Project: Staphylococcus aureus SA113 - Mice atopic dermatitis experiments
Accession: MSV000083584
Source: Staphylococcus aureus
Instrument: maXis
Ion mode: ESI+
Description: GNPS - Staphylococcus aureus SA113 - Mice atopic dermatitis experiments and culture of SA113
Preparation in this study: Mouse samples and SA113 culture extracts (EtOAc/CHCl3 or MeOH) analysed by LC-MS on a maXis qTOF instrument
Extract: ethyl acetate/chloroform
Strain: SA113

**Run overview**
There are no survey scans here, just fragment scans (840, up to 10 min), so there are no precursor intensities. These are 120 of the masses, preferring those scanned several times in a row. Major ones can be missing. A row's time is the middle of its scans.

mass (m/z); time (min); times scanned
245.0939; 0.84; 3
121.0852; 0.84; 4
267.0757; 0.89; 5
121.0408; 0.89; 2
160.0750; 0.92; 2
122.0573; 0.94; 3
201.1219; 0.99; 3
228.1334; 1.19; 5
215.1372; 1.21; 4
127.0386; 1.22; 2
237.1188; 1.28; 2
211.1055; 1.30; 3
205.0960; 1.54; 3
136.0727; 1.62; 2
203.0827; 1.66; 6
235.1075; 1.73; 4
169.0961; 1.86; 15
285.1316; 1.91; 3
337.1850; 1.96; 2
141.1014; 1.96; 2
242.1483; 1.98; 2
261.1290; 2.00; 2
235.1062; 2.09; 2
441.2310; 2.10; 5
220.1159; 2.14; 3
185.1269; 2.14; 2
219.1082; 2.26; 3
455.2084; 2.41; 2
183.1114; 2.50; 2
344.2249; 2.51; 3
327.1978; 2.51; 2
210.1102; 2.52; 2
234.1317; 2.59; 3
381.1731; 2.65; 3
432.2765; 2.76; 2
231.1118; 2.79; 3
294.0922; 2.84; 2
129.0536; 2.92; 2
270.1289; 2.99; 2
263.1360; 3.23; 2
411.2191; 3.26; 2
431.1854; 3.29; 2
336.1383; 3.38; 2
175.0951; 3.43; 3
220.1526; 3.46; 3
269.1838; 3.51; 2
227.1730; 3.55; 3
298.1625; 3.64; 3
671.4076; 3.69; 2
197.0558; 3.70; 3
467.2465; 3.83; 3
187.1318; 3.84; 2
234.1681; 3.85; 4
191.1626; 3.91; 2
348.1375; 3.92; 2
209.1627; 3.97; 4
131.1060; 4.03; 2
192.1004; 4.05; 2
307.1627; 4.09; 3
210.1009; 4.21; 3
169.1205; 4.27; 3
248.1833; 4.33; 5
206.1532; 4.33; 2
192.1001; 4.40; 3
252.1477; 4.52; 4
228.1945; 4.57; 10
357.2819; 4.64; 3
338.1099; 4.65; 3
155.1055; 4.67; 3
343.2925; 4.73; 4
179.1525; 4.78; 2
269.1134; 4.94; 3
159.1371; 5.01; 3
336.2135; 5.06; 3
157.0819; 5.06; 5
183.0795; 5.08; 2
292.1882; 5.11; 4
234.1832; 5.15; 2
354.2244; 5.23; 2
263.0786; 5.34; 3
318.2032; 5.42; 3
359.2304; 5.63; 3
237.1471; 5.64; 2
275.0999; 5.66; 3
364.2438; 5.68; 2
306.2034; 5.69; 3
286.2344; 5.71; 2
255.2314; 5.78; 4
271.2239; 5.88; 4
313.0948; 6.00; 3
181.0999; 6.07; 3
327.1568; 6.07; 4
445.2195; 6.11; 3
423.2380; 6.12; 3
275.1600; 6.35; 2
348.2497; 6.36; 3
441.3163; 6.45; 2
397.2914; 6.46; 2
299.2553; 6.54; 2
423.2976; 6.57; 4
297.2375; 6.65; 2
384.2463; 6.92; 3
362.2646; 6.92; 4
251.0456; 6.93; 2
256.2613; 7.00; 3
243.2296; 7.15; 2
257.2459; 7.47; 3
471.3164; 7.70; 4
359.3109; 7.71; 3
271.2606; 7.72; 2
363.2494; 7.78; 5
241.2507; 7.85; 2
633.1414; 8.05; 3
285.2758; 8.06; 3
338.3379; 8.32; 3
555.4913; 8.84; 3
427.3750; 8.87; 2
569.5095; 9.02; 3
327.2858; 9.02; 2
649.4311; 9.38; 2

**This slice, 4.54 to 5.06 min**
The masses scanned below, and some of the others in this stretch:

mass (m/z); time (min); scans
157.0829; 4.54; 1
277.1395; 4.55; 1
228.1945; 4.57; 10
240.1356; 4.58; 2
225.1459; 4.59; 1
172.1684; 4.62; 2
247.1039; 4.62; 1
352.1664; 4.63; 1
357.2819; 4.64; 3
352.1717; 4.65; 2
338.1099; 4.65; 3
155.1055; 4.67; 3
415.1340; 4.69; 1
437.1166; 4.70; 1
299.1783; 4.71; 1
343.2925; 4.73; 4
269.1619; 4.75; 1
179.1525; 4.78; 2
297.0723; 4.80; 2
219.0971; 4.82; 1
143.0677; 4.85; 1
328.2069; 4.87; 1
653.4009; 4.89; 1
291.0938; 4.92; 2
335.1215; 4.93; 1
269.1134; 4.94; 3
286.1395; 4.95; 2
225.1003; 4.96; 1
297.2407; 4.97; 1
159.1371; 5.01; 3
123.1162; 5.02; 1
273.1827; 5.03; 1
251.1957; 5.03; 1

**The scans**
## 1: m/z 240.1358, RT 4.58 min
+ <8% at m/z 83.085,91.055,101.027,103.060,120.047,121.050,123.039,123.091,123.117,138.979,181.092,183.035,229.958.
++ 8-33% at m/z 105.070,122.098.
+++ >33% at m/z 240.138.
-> Likely 2-phenyl-N-(2-phenylethyl)acetamide, O=C(Cc1ccccc1)NCCc1ccccc1 (C16H17NO, [M+H]+).
Fragment ions: m/z 83.085 C6H11+ | m/z 91.055 C7H7+ benzyl/tropylium | m/z 105.070 C8H9+ from *CCc1ccccc1 | m/z 122.098 C8H12N+ from *NCCc1ccccc1 | m/z 240.138 C16H18NO+ precursor
Chance of each structure for C16H17NO [M+H]+: 0.81 2-phenyl-N-(2-phenylethyl)acetamide, O=C(Cc1ccccc1)NCCc1ccccc1 | 0.19 not listed

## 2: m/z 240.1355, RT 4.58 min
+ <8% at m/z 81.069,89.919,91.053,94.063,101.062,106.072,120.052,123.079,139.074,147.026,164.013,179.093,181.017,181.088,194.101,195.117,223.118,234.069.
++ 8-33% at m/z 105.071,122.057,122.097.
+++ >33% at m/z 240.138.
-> Best ion formula, uncertain: C16H18NO+. A better scan would help confirm this.

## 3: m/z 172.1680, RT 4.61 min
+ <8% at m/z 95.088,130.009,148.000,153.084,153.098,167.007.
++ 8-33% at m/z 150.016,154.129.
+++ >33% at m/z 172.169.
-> The ion is C10H22NO+. A better scan would help confirm this.

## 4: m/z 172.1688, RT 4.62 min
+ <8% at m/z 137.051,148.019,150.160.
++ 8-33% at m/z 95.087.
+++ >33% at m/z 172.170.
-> The ion is C10H22NO+.

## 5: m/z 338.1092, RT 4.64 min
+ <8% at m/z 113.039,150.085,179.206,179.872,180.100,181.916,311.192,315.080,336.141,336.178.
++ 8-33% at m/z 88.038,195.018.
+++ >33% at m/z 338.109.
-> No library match. Formula: undetermined. By mass alone: 113.039 C9H5+, 88.038 C3H6NO2+.

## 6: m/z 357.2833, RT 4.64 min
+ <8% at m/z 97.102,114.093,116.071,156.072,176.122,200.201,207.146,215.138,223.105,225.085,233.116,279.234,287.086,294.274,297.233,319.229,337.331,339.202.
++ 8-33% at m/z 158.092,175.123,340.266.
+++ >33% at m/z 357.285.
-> [M+H]+ of C18H36N4O3; a weak lead is Arg-C12:0, CCCCCCCCCCCC(=O)NC(CCCNC(=N)N)C(=O)O or something close to it.
Fragment ions: m/z 97.102 C7H13+ | m/z 114.093 C6H12NO+ | m/z 116.071 C5H10NO2+ | m/z 158.092 C6H12N3O2+ | m/z 175.123 C11H15N2+ | m/z 200.201 C12H26NO+ | m/z 207.146 C7H19N4O3+ | m/z 215.138 C10H19N2O3+ | m/z 357.285 C18H37N4O3+ precursor
Chance of each structure for C18H36N4O3 [M+H]+: 0.43 Arg-C12:0, CCCCCCCCCCCC(=O)NC(CCCNC(=N)N)C(=O)O | 0.57 not listed

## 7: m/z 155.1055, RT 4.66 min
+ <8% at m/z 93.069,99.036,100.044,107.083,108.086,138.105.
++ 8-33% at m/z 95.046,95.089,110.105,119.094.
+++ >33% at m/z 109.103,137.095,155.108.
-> Ion C9H15O2+, likely [M+H]+ of C9H14O2; structure open.
Fragment ions: m/z 93.069 C7H9+ (C2H6O2 lost) | m/z 109.103 C8H13+ (CH2O2 lost) | m/z 137.095 C9H13O+ (H2O lost) | m/z 155.108 C9H15O2+ precursor
Chance of each structure for C9H14O2 [M+H]+: 0.43 2-nonen-4-olide, CCCCCC1C=CC(=O)O1 | 0.05 2-butan-2-yl-2,3-dihydropyran-6-one, CCC(C)C1CC=CC(=O)O1 | 0.03 2-butyl-3-methyl-2H-furan-5-one, CCCCC1OC(=O)C=C1C | 0.49 not listed

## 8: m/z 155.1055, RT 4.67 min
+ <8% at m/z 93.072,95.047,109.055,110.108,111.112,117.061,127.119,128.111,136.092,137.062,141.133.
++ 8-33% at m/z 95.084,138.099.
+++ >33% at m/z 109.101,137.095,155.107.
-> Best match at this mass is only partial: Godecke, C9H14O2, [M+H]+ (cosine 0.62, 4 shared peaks). Ranked ion formulas (unconfirmed): C9H15O2+ 0.96. Top candidate: [M+H]+ of C9H14O2. Under C9H15O2+: assigned ions: 137.095 C9H13O+, 109.101 C8H13+. Losses from the precursor: H2O to 137.095, CH2O2 to 109.101.

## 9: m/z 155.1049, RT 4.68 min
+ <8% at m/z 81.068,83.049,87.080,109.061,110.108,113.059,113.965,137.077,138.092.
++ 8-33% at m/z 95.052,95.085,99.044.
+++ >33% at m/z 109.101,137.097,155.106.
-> Ion C9H15O2+, likely [M+H]+ of C9H14O2; structure open.
Fragment ions: m/z 83.049 C5H7O+ (C4H8O lost) | m/z 87.080 C5H11O+ (C4H4O lost) | m/z 95.085 C7H11+ (C2H4O2 lost) | m/z 99.044 C5H7O2+ (C4H8 lost) | m/z 109.101 C8H13+ (CH2O2 lost) | m/z 113.059 C6H9O2+ (C3H6 lost) | m/z 137.097 C9H13O+ (H2O lost) | m/z 155.106 C9H15O2+ precursor
Chance of each structure for C9H14O2 [M+H]+: 0.43 2-nonen-4-olide, CCCCCC1C=CC(=O)O1 | 0.05 2-butan-2-yl-2,3-dihydropyran-6-one, CCC(C)C1CC=CC(=O)O1 | 0.03 2-butyl-3-methyl-2H-furan-5-one, CCCCC1OC(=O)C=C1C | 0.49 not listed

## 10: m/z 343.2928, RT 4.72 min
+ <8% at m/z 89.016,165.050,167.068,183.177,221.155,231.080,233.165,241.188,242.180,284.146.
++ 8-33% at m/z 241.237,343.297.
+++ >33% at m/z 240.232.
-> The ion is C19H39N2O3+. Class: Carboxylic acids and derivatives. A better scan would help confirm this.
Fragment ions: m/z 240.232 C15H30NO+ | m/z 343.297 C19H39N2O3+ precursor

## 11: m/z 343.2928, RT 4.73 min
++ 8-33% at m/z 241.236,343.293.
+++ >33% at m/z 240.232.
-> The ion is C19H39N2O3+. Class: Carboxylic acids and derivatives.
Fragment ions: m/z 240.232 C15H30NO+ | m/z 343.293 C19H39N2O3+ precursor

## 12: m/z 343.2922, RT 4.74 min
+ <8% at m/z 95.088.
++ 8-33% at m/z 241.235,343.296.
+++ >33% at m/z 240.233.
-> The ion is C19H39N2O3+. Class: Carboxylic acids and derivatives.
Fragment ions: m/z 240.233 C15H30NO+ | m/z 343.296 C19H39N2O3+ precursor

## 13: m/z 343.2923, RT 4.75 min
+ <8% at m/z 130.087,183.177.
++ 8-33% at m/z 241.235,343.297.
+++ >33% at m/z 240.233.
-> Best ion formula, uncertain: C19H39N2O3+. A better scan would help confirm this.
Fragment ions: m/z 240.233 C15H30NO+ | m/z 343.297 C19H39N2O3+ precursor

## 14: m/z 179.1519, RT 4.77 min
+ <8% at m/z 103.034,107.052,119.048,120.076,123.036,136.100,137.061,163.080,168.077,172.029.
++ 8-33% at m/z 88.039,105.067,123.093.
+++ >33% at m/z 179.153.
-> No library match. Formula: undetermined.

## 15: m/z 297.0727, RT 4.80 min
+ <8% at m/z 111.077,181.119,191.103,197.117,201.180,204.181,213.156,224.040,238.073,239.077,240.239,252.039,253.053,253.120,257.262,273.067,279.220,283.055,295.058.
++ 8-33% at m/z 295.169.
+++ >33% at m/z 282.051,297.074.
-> Best ion formula, uncertain: C17H13O5+.

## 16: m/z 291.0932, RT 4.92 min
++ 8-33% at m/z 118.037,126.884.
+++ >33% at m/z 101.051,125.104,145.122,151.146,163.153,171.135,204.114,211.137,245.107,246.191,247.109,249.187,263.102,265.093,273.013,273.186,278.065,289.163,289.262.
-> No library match. Formula: undetermined. Losses from the precursor: CO to 263.102, SO3 to 211.137.

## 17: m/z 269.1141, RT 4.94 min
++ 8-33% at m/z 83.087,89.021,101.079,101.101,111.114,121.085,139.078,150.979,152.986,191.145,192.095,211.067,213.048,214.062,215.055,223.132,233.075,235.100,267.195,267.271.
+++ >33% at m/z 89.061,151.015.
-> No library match. Formula: undetermined. By mass alone: 121.085 C5H13O3+, 89.061 C4H9O2+, 83.087 C6H11+. Often a marker: 89.061 (polyethylene glycol unit); isomers are possible.

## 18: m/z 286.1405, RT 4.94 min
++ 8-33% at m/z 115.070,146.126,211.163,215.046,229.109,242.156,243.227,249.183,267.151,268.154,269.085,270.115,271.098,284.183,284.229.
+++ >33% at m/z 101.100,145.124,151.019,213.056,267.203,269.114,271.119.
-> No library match. Formula: undetermined. Losses from the precursor: C2H8NO4P to 145.124. By mass alone: 145.124 C8H17O2+.

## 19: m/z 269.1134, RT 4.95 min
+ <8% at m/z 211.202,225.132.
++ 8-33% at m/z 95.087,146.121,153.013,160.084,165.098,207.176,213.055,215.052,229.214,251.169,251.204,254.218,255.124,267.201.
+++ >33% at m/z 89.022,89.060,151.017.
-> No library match. Formula: undetermined. By mass alone: 95.087 C7H11+, 89.060 C4H9O2+. Often a marker: 89.060 (polyethylene glycol unit); isomers are possible.

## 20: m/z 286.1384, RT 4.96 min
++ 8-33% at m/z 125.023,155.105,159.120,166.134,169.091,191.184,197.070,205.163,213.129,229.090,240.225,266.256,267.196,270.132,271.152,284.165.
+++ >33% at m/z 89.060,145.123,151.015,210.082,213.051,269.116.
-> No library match. Ranked ion formulas (unconfirmed): C12H20N3O5+ 0.09. Losses from the precursor: NH3 to 269.116, C2H8NO4P to 145.123. By mass alone: 89.060 C4H9O2+. Often a marker: 89.060 (polyethylene glycol unit); isomers are possible.

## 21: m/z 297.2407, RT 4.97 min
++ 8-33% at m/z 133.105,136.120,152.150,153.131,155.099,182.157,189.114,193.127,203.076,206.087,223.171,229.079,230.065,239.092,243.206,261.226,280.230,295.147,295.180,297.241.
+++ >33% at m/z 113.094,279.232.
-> Best ion formula, uncertain: C18H33O3+.

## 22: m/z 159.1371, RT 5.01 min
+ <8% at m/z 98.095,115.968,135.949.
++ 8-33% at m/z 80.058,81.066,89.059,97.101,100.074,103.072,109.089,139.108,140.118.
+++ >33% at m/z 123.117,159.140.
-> Ion C9H19O2+, likely [M+H]+ of C9H18O2; structure open.
Fragment ions: m/z 97.101 C7H13+ (C2H6O2 lost) | m/z 123.117 C9H15+ (2 H2O lost) | m/z 159.140 C9H19O2+ precursor
Chance of each structure for C9H18O2 [M+H]+: 0.09 2-(3-hydroxybutan-2-yl)cyclopentan-1-ol, CC(O)C(C)C1CCCC1O | 0.04 2-(1-hydroxyethyl)-4-methylcyclohexan-1-ol, CC1CCC(O)C(C(C)O)C1 | 0.03 5-ethylhept-6-ene-2,4-diol, C=CC(CC)C(O)CC(C)O | 0.84 not listed

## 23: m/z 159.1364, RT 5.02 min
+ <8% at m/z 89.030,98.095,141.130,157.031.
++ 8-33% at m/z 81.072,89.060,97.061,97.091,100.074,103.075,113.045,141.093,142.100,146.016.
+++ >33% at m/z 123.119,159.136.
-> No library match. Formula: undetermined. Losses from the precursor: C4H8 to 103.075. By mass alone: 98.095 C6H12N+.

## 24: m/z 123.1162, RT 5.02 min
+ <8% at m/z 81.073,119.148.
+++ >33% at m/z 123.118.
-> Best ion formula, uncertain: C9H15+. Possibly formed in the source.

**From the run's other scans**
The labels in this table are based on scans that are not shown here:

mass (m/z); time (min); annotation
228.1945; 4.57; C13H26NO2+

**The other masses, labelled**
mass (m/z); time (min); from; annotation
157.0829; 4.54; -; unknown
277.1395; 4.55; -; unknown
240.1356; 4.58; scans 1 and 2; likely 2-phenyl-N-(2-phenylethyl)acetamide, C16H17NO [M+H]+
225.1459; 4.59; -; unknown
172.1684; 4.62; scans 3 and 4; probably C10H22NO+
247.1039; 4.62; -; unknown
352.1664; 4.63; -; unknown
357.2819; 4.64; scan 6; tentatively Arg-C12:0 or an isomer, C18H36N4O3 [M+H]+
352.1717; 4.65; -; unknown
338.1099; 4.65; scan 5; unknown
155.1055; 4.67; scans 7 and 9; probably C9H14O2 [M+H]+
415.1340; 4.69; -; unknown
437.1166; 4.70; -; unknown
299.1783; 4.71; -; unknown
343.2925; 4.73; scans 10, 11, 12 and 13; probably C19H39N2O3+
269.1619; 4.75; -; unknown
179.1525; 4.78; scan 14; unknown
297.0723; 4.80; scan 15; tentatively C17H13O5+
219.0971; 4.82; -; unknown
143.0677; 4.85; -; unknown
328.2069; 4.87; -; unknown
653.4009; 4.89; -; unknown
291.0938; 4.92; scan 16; unknown
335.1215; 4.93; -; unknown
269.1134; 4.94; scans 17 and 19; unknown
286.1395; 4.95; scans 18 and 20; unknown
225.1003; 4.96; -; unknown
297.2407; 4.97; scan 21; tentatively C18H33O3+
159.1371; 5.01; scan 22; probably C9H18O2 [M+H]+
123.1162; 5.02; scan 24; tentatively C9H15+
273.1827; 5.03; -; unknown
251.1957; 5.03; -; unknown